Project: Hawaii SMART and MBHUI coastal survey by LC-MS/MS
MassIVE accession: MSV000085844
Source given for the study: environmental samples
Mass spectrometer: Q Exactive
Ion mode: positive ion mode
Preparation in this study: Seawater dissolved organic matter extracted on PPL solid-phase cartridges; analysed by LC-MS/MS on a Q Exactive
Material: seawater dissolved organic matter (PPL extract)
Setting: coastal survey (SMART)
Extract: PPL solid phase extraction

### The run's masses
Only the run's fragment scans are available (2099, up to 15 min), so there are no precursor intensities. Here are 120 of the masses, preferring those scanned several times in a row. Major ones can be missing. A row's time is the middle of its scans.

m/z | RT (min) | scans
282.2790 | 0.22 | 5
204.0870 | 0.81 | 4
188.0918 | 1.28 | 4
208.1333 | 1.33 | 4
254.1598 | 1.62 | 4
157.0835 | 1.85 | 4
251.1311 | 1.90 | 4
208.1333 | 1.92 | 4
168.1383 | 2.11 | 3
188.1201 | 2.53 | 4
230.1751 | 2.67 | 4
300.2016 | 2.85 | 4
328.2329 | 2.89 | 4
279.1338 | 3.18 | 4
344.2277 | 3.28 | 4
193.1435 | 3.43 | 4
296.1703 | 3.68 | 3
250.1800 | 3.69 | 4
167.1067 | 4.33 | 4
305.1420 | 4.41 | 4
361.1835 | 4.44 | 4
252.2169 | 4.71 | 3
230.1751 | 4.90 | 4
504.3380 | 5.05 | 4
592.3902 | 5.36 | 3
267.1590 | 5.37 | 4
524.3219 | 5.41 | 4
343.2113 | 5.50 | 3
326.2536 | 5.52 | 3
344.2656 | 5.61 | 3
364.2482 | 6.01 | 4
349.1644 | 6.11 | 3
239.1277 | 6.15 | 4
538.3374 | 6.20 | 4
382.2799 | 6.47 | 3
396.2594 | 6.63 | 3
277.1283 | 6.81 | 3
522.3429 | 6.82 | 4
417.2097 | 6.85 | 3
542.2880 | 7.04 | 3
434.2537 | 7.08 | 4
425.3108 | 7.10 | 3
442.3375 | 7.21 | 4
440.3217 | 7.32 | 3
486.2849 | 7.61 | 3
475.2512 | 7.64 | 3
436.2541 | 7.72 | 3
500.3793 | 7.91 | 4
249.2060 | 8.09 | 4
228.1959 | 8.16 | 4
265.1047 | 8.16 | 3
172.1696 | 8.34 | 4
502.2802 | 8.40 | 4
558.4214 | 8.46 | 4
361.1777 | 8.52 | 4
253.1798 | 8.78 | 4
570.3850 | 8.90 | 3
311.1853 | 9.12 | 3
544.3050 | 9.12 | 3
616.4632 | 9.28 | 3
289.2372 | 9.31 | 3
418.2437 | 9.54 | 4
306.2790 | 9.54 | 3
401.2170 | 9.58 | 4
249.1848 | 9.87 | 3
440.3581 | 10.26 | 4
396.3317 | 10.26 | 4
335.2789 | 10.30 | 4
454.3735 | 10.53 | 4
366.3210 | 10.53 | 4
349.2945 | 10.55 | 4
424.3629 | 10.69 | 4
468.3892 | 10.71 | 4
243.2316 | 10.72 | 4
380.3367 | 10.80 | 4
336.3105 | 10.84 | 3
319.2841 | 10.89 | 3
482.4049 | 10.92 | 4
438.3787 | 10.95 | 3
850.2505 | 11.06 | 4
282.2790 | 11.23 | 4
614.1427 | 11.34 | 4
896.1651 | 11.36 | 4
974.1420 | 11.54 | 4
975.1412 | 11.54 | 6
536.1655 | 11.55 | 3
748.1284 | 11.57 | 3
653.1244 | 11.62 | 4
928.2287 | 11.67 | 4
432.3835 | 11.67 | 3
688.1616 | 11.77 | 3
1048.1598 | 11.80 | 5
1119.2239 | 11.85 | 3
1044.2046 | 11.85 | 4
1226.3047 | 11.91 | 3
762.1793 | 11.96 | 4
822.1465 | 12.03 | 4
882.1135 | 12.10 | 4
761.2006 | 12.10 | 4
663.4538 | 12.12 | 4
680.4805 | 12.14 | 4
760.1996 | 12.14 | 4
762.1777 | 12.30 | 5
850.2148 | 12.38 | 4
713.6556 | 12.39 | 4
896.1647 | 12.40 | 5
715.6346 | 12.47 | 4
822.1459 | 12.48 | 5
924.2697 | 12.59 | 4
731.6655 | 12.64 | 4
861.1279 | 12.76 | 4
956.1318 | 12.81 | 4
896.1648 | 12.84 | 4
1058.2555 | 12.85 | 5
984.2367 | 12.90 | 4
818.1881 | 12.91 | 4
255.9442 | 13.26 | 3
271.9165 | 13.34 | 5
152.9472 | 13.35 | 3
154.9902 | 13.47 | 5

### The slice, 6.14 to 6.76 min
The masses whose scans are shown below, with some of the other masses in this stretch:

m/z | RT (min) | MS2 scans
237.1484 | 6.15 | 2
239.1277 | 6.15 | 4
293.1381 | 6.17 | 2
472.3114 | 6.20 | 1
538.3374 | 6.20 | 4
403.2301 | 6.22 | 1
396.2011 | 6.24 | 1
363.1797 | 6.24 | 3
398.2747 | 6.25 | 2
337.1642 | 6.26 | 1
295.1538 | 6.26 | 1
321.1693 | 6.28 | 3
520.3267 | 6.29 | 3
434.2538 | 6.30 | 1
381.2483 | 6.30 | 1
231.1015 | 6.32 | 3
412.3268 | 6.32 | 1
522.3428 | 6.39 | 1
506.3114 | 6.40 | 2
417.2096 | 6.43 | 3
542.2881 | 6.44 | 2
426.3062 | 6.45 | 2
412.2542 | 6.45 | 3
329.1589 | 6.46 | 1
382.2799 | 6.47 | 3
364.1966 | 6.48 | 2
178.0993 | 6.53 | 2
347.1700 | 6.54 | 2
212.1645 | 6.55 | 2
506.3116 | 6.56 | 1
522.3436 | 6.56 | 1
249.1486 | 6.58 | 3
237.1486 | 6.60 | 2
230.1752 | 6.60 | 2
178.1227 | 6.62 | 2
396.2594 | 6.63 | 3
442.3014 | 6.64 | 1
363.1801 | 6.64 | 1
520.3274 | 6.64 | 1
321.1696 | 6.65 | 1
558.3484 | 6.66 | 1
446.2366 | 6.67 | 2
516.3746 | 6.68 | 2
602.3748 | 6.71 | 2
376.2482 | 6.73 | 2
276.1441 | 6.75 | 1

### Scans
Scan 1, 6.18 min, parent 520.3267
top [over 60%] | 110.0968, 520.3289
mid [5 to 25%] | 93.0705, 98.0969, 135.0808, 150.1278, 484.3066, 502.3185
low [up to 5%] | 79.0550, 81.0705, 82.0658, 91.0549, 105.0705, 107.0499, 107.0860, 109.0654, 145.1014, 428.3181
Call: Composition C29H46NO7+; not identified further. Confidence 0.94.
Fragment ions: m/z 93.0705 C7H9+ | m/z 98.0969 C6H12N+ | m/z 109.0654 C7H9O+ | m/z 110.0968 C7H12N+ | m/z 135.0808 C9H11O+ | m/z 150.1278 C10H16N+ | m/z 428.3181 C27H42NO3+ (C2H4O4 lost) | m/z 484.3066 C29H42NO5+ (2 H2O lost) | m/z 502.3185 C29H44NO6+ (H2O lost) | m/z 520.3289 C29H46NO7+ precursor

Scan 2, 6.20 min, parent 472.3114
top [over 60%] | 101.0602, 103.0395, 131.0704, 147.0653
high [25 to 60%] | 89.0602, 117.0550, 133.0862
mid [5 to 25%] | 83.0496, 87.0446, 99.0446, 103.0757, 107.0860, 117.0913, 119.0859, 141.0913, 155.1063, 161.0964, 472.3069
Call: Ion C21H46NO10+, likely [M+NH4]+ of C21H42O10; structure open. Confidence 0.94.
Candidates for C21H42O10 [M+NH4]+, with the chance of each: CCCCOCCOCCOCCOCCOCCOCCOCCOCC(=O)OC 0.07 | CCCOCCOCCOCCOCCOCCOCCOCCOCCC(=O)OC 0.04 | COC(=O)CCOCCOCCOCCOCCOCCOCCOCCOC(C)C 0.03 | other 0.86
Fragment ions: m/z 83.0496 C5H7O+ | m/z 87.0446 C4H7O2+ | m/z 89.0602 C4H9O2+ | m/z 99.0446 C5H7O2+ | m/z 101.0602 C5H9O2+ | m/z 103.0395 C4H7O3+ | m/z 103.0757 C5H11O2+ | m/z 107.0860 C8H11+ | m/z 117.0550 C5H9O3+ | m/z 117.0913 C6H13O2+ | m/z 119.0859 C9H11+ | m/z 131.0704 C6H11O3+ | m/z 133.0862 C6H13O3+ | m/z 141.0913 C8H13O2+ | m/z 147.0653 C6H11O4+ | m/z 155.1063 C9H15O2+ | m/z 161.0964 C11H13O+

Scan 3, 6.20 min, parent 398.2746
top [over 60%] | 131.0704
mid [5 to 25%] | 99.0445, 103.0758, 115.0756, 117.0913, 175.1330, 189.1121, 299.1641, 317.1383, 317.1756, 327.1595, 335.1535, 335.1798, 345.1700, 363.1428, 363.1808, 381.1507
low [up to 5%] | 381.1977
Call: Ion C18H40NO8+, likely [M+NH4]+ of C18H36O8; structure open. A better scan would help confirm this. Confidence 0.91.
Fragment ions: m/z 99.0445 C5H7O2+ | m/z 103.0758 C5H11O2+ | m/z 115.0756 C6H11O2+ | m/z 117.0913 C6H13O2+ | m/z 131.0704 C6H11O3+ | m/z 175.1330 C9H19O3+ | m/z 189.1121 C9H17O4+

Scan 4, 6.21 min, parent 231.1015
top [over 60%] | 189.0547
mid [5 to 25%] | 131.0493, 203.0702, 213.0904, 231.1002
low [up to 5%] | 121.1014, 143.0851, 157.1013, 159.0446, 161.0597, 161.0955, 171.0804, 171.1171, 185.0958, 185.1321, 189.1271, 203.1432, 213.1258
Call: Composition C14H15O3+; not identified further. Confidence 1.00. Class: Coumarins and derivatives.
Fragment ions: m/z 131.0493 C9H7O+ | m/z 157.1013 C12H13+ (C2H2O3 lost) | m/z 161.0597 C10H9O2+ (C4H6O lost) | m/z 185.0958 C13H13O+ (CH2O2 lost) | m/z 189.0547 C11H9O3+ (C3H6 lost) | m/z 203.0702 C12H11O3+ (C2H4 lost) | m/z 231.1002 C14H15O3+ precursor

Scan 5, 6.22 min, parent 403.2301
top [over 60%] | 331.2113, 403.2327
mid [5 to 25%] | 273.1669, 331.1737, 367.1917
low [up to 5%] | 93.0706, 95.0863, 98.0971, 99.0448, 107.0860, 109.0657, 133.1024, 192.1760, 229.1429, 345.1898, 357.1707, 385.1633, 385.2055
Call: Elutes with scan 3, and together they fit one molecule, C18H36O8, as [M+NH4]+ there and [M+Na]+ here. That would make the ion C18H36NaO8+.
Fragment ions: m/z 273.1669 C12H26NaO5+ | m/z 331.1737 C14H28NaO7+ (C4H8O lost) | m/z 331.2113 C17H31O6+ | m/z 345.1898 C15H30NaO7+ (C3H6O lost) | m/z 403.2327 C18H36NaO8+ precursor

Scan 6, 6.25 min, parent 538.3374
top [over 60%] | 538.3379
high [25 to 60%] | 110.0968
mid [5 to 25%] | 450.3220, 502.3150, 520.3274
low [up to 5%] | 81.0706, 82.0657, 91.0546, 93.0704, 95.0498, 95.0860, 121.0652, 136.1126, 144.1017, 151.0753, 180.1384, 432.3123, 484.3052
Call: Composition C29H48NO8+; not identified further. Confidence 0.94.
Fragment ions: m/z 81.0706 C6H9+ | m/z 93.0704 C7H9+ | m/z 110.0968 C7H12N+ | m/z 144.1017 C7H14NO2+ | m/z 432.3123 C26H42NO4+ | m/z 450.3220 C26H44NO5+ (C3H4O3 lost) | m/z 520.3274 C29H46NO7+ (H2O lost) | m/z 538.3379 C29H48NO8+ precursor

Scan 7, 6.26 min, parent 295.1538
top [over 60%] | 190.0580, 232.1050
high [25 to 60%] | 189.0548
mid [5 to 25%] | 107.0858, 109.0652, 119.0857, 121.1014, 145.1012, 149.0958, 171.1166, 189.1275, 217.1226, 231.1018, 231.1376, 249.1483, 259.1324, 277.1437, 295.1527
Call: Ion formula probably C16H23O5+. Much of the strong signal is not assigned to this ion.

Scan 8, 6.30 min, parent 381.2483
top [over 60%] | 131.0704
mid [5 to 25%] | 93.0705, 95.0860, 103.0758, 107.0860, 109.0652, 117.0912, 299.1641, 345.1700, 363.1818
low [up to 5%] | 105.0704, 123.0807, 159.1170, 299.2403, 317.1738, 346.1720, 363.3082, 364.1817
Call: Elutes with scan 3, and together they fit one molecule, C18H36O8, as [M+NH4]+ there and [M+H]+ here. So this ion is probably C18H37O8+.
Fragment ions: m/z 93.0705 C7H9+ | m/z 95.0860 C7H11+ | m/z 103.0758 C5H11O2+ | m/z 105.0704 C8H9+ | m/z 107.0860 C8H11+ | m/z 109.0652 C7H9O+ | m/z 117.0912 C6H13O2+ | m/z 123.0807 C8H11O+ | m/z 131.0704 C6H11O3+ | m/z 159.1170 C12H15+

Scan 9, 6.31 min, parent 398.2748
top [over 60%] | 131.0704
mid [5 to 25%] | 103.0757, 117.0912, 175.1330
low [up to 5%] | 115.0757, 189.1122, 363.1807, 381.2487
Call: Ion C18H40NO8+, likely [M+NH4]+ of C18H36O8; structure open. Confidence 0.97. Class: Organooxygen compounds.
Candidates for C18H36O8 [M+NH4]+, with the chance of each: CC(O)COC(C)COC(C)COC(C)COC(C)COC(C)C(=O)O (in silico) 0.14 | CC(O)COC(C)COC(C)COC(C)C(=O)OC(C)COC(C)CO 0.05 | other 0.81
Fragment ions: m/z 103.0757 C5H11O2+ | m/z 117.0912 C6H13O2+ | m/z 131.0704 C6H11O3+ | m/z 175.1330 C9H19O3+ | m/z 381.2487 C18H37O8+ (NH3 lost)

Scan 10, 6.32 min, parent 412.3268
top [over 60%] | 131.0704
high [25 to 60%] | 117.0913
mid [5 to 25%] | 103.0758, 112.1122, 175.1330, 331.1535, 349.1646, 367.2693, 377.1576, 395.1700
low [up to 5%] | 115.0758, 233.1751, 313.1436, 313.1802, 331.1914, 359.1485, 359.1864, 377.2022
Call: Low-mass fragments fit 131.0704 C6H11O3+, 117.0913 C6H13O2+, 112.1122 C7H14N+, 103.0758 C5H11O2+.

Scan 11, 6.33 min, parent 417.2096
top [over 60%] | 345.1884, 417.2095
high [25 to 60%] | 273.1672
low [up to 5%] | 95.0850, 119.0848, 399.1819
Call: Ion C18H34NaO9+, likely [M+Na]+ of C18H34O9; structure open. Confidence 0.92. Class: Carboxylic acids and derivatives.
Candidates for C18H34O9 [M+Na]+, with the chance of each: O=C(O)CCOCCCOCCCOCCCOCCCOCCC(=O)O (in silico) 0.15 | C=CCOCCOCCOCCOCCOCCOCCOCCC(=O)O 0.08 | other 0.77
Fragment ions: m/z 273.1672 C12H26NaO5+ | m/z 345.1884 C15H30NaO7+ (C3H4O2 lost) | m/z 417.2095 C18H34NaO9+ precursor

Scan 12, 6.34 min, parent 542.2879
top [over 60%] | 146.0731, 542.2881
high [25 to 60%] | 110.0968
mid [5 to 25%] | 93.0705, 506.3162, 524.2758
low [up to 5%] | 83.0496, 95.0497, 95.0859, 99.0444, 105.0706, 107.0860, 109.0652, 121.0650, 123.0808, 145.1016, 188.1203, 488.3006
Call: Low-mass fragments fit 110.0968 C7H12N+, 93.0705 C7H9+.

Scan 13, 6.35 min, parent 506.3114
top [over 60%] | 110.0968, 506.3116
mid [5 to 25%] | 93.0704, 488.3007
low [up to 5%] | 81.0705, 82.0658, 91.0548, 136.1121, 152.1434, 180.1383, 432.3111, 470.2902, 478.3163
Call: Ion formula probably C28H44NO7+. Confidence 0.86.
Fragment ions: m/z 93.0704 C7H9+ | m/z 110.0968 C7H12N+ | m/z 432.3111 C26H42NO4+ (C2H2O3 lost) | m/z 478.3163 C27H44NO6+ (CO lost) | m/z 488.3007 C28H42NO6+ (H2O lost) | m/z 506.3116 C28H44NO7+ precursor

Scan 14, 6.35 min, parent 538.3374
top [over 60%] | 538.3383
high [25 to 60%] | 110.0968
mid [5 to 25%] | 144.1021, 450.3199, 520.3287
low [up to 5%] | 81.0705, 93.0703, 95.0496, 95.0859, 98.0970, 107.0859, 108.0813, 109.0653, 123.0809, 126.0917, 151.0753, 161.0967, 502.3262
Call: Ion formula probably C29H48NO8+. Confidence 0.79.
Fragment ions: m/z 81.0705 C6H9+ | m/z 93.0703 C7H9+ | m/z 95.0496 C6H7O+ | m/z 95.0859 C7H11+ | m/z 98.0970 C6H12N+ | m/z 107.0859 C8H11+ | m/z 108.0813 C7H10N+ | m/z 109.0653 C7H9O+ | m/z 110.0968 C7H12N+ | m/z 123.0809 C8H11O+ | m/z 126.0917 C7H12NO+ | m/z 144.1021 C7H14NO2+ | m/z 151.0753 C9H11O2+ | m/z 161.0967 C11H13O+ | m/z 520.3287 C29H46NO7+ (H2O lost) | m/z 538.3383 C29H48NO8+ precursor

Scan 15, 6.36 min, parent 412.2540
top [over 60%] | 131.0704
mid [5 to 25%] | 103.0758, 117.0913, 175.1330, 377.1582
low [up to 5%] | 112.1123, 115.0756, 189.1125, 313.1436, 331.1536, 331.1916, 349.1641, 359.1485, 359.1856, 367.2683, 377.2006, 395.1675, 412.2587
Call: Appears at about the same time as scan 11, and the two masses fit one molecule, C18H34O9, as [M+Na]+ there and [M+NH4]+ here. The ion is then C18H38NO9+.
Fragment ions: m/z 103.0758 C5H11O2+ | m/z 117.0913 C6H13O2+ | m/z 131.0704 C6H11O3+ | m/z 175.1330 C9H19O3+ | m/z 412.2587 C18H38NO9+ precursor

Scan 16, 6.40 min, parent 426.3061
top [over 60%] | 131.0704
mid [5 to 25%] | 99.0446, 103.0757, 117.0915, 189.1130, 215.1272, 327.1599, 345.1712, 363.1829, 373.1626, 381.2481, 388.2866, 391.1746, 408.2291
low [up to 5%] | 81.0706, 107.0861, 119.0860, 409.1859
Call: Ion formula probably C20H44NO8+. This spectrum alone may not be enough to confirm it. Confidence 0.60.
Fragment ions: m/z 81.0706 C6H9+ | m/z 99.0446 C5H7O2+ | m/z 103.0757 C5H11O2+ | m/z 107.0861 C8H11+ | m/z 117.0915 C6H13O2+ | m/z 119.0860 C9H11+ | m/z 131.0704 C6H11O3+ | m/z 189.1130 C9H17O4+ | m/z 381.2481 C18H37O8+ (C2H7N lost)

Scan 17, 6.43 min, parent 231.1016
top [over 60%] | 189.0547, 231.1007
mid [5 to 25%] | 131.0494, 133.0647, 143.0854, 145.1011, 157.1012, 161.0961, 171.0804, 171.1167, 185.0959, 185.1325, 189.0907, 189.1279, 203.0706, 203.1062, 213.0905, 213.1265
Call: Composition C14H15O3+; not identified further. Confidence 1.00.
Fragment ions: m/z 131.0494 C9H7O+ | m/z 133.0647 C9H9O+ (C5H6O2 lost) | m/z 143.0854 C11H11+ (C3H4O3 lost) | m/z 145.1011 C11H13+ (C3H2O3 lost) | m/z 157.1012 C12H13+ (C2H2O3 lost) | m/z 161.0961 C11H13O+ (C3H2O2 lost) | m/z 171.0804 C12H11O+ (C2H4O2 lost) | m/z 185.0959 C13H13O+ (CH2O2 lost) | m/z 189.0547 C11H9O3+ (C3H6 lost) | m/z 189.0907 C12H13O2+ (C2H2O lost) | m/z 203.0706 C12H11O3+ (C2H4 lost) | m/z 203.1062 C13H15O2+ (CO lost) | m/z 213.0905 C14H13O2+ (H2O lost) | m/z 231.1007 C14H15O3+ precursor

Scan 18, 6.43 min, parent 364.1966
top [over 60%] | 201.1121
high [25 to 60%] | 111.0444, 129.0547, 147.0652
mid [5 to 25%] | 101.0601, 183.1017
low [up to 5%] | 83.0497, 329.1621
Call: [M+NH4]+ of C16H26O8; best candidate, uncertain: 6-[4-(5-carboxypentanoyloxy)butoxy]-6-oxohexanoic acid, O=C(O)CCCCC(=O)OCCCCOC(=O)CCCCC(=O)O. Confidence 0.63. Class: Carboxylic acids and derivatives.
Candidates for C16H26O8 [M+NH4]+, with the chance of each: 6-[4-(5-carboxypentanoyloxy)butoxy]-6-oxohexanoic acid, O=C(O)CCCCC(=O)OCCCCOC(=O)CCCCC(=O)O 0.63 | 6-[3-(5-carboxypentanoyloxy)butoxy]-6-oxohexanoic acid, CC(CCOC(=O)CCCCC(=O)O)OC(=O)CCCCC(=O)O 0.15 | other 0.22
Fragment ions: m/z 83.0497 C5H7O+ | m/z 101.0601 C5H9O2+ | m/z 111.0444 C6H7O2+ | m/z 129.0547 C6H9O3+ | m/z 147.0652 C6H11O4+ | m/z 183.1017 C10H15O3+ | m/z 201.1121 C10H17O4+

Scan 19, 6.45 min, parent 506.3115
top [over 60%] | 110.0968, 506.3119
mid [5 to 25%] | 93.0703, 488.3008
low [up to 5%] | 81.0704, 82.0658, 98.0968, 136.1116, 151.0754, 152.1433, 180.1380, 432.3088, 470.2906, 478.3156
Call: Ion formula probably C28H44NO7+. Confidence 0.86.
Fragment ions: m/z 93.0703 C7H9+ | m/z 98.0968 C6H12N+ | m/z 110.0968 C7H12N+ | m/z 470.2906 C28H40NO5+ (2 H2O lost) | m/z 488.3008 C28H42NO6+ (H2O lost) | m/z 506.3119 C28H44NO7+ precursor

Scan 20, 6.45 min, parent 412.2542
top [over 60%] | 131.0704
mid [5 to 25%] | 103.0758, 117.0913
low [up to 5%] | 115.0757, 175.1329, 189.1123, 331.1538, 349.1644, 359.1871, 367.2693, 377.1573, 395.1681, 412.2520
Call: Comes out with scan 11, and the two masses fit one molecule, C18H34O9, as [M+Na]+ there and [M+NH4]+ here. The ion is then C18H38NO9+.
Fragment ions: m/z 103.0758 C5H11O2+ | m/z 117.0913 C6H13O2+ | m/z 131.0704 C6H11O3+ | m/z 175.1329 C9H19O3+ | m/z 412.2520 C18H38NO9+ precursor

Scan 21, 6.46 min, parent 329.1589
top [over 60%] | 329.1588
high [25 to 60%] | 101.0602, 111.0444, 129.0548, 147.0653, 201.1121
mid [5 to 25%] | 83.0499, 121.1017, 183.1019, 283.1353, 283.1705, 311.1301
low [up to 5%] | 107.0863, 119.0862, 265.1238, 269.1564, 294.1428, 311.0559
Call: Comes out with scan 18, and the two masses fit one molecule, C16H26O8, as [M+NH4]+ there and [M+H-H2O]+ here. The ion is then C16H25O7+.
Candidates for C16H26O8 [M+H-H2O]+, with the chance of each: 6-[4-(5-carboxypentanoyloxy)butoxy]-6-oxohexanoic acid, O=C(O)CCCCC(=O)OCCCCOC(=O)CCCCC(=O)O 0.31 | 6-[3-(5-carboxypentanoyloxy)butoxy]-6-oxohexanoic acid, CC(CCOC(=O)CCCCC(=O)O)OC(=O)CCCCC(=O)O 0.12 | CC(COC(=O)CCCCC(=O)O)COC(=O)CCCCC(=O)O 0.12 | other 0.45
Fragment ions: m/z 83.0499 C5H7O+ | m/z 101.0602 C5H9O2+ | m/z 107.0863 C8H11+ | m/z 111.0444 C6H7O2+ | m/z 119.0862 C9H11+ | m/z 121.1017 C9H13+ | m/z 129.0548 C6H9O3+ | m/z 147.0653 C6H11O4+ | m/z 183.1019 C10H15O3+ | m/z 201.1121 C10H17O4+ | m/z 329.1588 C16H25O7+ precursor

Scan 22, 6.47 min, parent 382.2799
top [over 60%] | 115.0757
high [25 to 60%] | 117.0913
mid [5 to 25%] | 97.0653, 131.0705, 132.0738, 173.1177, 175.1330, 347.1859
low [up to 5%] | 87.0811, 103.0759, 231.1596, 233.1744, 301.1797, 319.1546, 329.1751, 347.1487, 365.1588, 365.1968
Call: Ion C18H40NO7+, likely [M+NH4]+ of C18H36O7; structure open. Confidence 0.96. Class: Organooxygen compounds.
Candidates for C18H36O7 [M+NH4]+, with the chance of each: CC(O)COC(C)COC(C)COC(C)COC(C)COCC1CO1 (in silico) 0.07 | CC(O)COC(C)COCC(C)OCC(C)OCC1COC(C)(C)O1 0.04 | CC(=O)COCC(C)OCC(C)OCC(C)OCC(C)OCC(C)O (in silico) 0.03 | other 0.86
Fragment ions: m/z 97.0653 C6H9O+ | m/z 115.0757 C6H11O2+ | m/z 117.0913 C6H13O2+ | m/z 131.0705 C6H11O3+ | m/z 173.1177 C9H17O3+ | m/z 175.1330 C9H19O3+

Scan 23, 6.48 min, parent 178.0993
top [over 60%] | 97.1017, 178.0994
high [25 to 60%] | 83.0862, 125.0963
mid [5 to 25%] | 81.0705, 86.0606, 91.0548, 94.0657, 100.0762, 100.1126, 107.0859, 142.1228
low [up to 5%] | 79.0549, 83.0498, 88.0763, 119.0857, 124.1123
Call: [M+H]+ of C8H16ClNO; best candidate, uncertain: 8-chlorooctanamide, NC(=O)CCCCCCCCl. Confidence 0.64. Class: Fatty Acyls.
Candidates for C8H16ClNO [M+H]+, with the chance of each: 8-chlorooctanamide, NC(=O)CCCCCCCCl 0.64 | other 0.36
Fragment ions: m/z 79.0549 C6H7+ | m/z 81.0705 C6H9+ | m/z 83.0862 C6H11+ (C2H6ClNO lost) | m/z 86.0606 C4H8NO+ (C4H9Cl lost) | m/z 97.1017 C7H13+ (CH4ClNO lost) | m/z 100.0762 C5H10NO+ (C3H7Cl lost) | m/z 100.1126 C6H14N+ (C2H3ClO lost) | m/z 142.1228 C8H16NO+ (HCl lost) | m/z 178.0994 C8H17ClNO+ precursor

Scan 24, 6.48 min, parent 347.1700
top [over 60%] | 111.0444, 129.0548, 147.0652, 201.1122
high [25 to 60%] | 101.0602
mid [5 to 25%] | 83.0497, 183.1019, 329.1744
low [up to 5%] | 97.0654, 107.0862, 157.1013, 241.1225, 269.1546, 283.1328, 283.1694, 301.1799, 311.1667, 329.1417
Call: Elutes with scan 18, and the two masses fit one molecule, C16H26O8, as [M+NH4]+ there and [M+H]+ here. That would make the ion C16H27O8+.
Candidates for C16H26O8 [M+H]+, with the chance of each: 6-[4-(5-carboxypentanoyloxy)butoxy]-6-oxohexanoic acid, O=C(O)CCCCC(=O)OCCCCOC(=O)CCCCC(=O)O 0.46 | 6-[3-(5-carboxypentanoyloxy)butoxy]-6-oxohexanoic acid, CC(CCOC(=O)CCCCC(=O)O)OC(=O)CCCCC(=O)O 0.15 | CC(COC(=O)CCCCC(=O)O)COC(=O)CCCCC(=O)O 0.05 | other 0.34
Fragment ions: m/z 83.0497 C5H7O+ | m/z 101.0602 C5H9O2+ | m/z 111.0444 C6H7O2+ | m/z 129.0548 C6H9O3+ | m/z 147.0652 C6H11O4+ | m/z 183.1019 C10H15O3+ | m/z 201.1122 C10H17O4+

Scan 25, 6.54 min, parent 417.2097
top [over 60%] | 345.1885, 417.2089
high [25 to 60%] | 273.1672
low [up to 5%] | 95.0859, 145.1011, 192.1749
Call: Ion C18H34NaO9+, likely [M+Na]+ of C18H34O9; structure open. Confidence 0.93. Class: Carboxylic acids and derivatives.
Candidates for C18H34O9 [M+Na]+, with the chance of each: O=C(O)CCOCCCOCCCOCCCOCCCOCCC(=O)O (in silico) 0.15 | C=CCOCCOCCOCCOCCOCCOCCOCCC(=O)O 0.08 | other 0.77
Fragment ions: m/z 273.1672 C12H26NaO5+ | m/z 345.1885 C15H30NaO7+ (C3H4O2 lost) | m/z 417.2089 C18H34NaO9+ precursor

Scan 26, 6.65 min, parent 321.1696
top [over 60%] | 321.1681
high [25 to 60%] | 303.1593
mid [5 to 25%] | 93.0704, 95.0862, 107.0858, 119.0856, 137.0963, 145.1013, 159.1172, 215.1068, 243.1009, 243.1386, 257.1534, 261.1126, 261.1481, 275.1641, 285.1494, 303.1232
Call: Neutral losses: H2O to 303.1593, CH2O2 to 275.1641, C2H4O2 to 261.1481, CH2O2 + H2O to 257.1534. Low-mass fragments fit 159.1172 C12H15+, 145.1013 C11H13+, 137.0963 C9H13O+, 119.0856 C9H11+, 107.0858 C8H11+, 95.0862 C7H11+, 93.0704 C7H9+.

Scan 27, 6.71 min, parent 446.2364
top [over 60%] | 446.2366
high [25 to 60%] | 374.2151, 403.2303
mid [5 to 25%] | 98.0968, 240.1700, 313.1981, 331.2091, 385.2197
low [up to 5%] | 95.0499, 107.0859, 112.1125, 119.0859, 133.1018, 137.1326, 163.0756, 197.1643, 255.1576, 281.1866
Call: Low-mass fragments fit 137.1326 C10H17+, 98.0968 C6H12N+.

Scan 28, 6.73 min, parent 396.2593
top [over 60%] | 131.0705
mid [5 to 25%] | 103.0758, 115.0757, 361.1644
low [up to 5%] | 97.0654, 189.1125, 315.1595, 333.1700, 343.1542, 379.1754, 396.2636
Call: Ion formula probably C18H38NO8+. Confidence 0.53.
Fragment ions: m/z 103.0758 C5H11O2+ | m/z 115.0757 C6H11O2+ | m/z 131.0705 C6H11O3+ | m/z 396.2636 C18H38NO8+ precursor

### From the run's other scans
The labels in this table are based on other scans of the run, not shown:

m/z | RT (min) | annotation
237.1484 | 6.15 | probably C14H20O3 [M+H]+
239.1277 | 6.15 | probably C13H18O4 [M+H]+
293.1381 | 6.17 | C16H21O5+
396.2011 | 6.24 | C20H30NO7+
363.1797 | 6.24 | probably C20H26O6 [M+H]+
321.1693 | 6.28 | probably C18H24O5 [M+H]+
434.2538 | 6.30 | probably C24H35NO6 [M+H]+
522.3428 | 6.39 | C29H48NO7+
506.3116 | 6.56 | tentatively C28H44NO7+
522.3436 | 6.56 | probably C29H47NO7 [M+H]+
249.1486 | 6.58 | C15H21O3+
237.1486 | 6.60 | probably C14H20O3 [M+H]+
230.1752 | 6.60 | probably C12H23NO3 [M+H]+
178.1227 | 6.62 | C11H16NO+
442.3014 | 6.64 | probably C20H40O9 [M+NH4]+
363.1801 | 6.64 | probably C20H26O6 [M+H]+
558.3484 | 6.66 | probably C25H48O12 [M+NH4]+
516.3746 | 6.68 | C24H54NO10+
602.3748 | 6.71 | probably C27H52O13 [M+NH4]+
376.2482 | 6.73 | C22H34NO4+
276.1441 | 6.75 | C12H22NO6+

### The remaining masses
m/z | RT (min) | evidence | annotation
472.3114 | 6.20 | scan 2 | probably C21H42O10 [M+NH4]+
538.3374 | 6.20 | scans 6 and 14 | C29H48NO8+
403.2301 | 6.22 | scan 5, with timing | probably [M+Na]+ of the molecule that gives 398.2747 (C18H36O8)
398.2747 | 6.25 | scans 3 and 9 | probably C18H36O8 [M+NH4]+
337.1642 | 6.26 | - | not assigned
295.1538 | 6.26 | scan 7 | tentatively C16H23O5+ (the spectrum may be mixed)
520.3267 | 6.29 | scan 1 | C29H46NO7+
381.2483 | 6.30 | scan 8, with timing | probably [M+H]+ of the molecule that gives 398.2747 (C18H36O8)
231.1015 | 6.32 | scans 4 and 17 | C14H15O3+
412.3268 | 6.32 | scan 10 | not assigned
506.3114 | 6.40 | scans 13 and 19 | tentatively C28H44NO7+
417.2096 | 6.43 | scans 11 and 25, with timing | probably [M+Na]+ of the molecule that gives 412.2542 (C18H34O9)
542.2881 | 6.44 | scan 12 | not assigned
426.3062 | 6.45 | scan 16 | tentatively C20H44NO8+
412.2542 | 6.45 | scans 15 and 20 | probably C18H34O9 [M+NH4]+
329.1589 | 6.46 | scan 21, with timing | probably [M+H-H2O]+ of the molecule that gives 364.1966 (C16H26O8), usually a lab contaminant
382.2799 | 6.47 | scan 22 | probably C18H36O7 [M+NH4]+
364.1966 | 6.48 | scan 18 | tentatively 6-[4-(5-carboxypentanoyloxy)butoxy]-6-oxohexanoic acid, C16H26O8 [M+NH4]+, usually a lab contaminant
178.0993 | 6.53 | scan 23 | tentatively 8-chlorooctanamide, C8H16ClNO [M+H]+
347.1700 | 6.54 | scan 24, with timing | probably [M+H]+ of the molecule that gives 364.1966 (C16H26O8), usually a lab contaminant
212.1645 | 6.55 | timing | probably [M+H-H2O]+ of the molecule that gives 230.1752 (C12H23NO3)
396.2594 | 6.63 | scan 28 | tentatively C18H38NO8+
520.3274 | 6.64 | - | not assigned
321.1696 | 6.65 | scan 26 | not assigned
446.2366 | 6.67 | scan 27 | not assigned

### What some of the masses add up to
- At 6.25 min, 3 masses probably come from one molecule, C18H36O8: 398.2747 [M+NH4]+, 381.2483 [M+H]+ and 403.2301 [M+Na]+.
- At 6.45 min, 2 masses probably come from one molecule, C18H34O9: 412.2542 [M+NH4]+ and 417.2096 [M+Na]+.
- At 6.48 min, 3 masses probably come from one molecule, tentatively 6-[4-(5-carboxypentanoyloxy)butoxy]-6-oxohexanoic acid (C16H26O8), usually a lab contaminant: 364.1966 [M+NH4]+, 347.1700 [M+H]+ and 329.1589 [M+H-H2O]+.
- At 6.60 min, 2 masses probably come from one molecule, C12H23NO3: 230.1752 [M+H]+ and 212.1645 [M+H-H2O]+.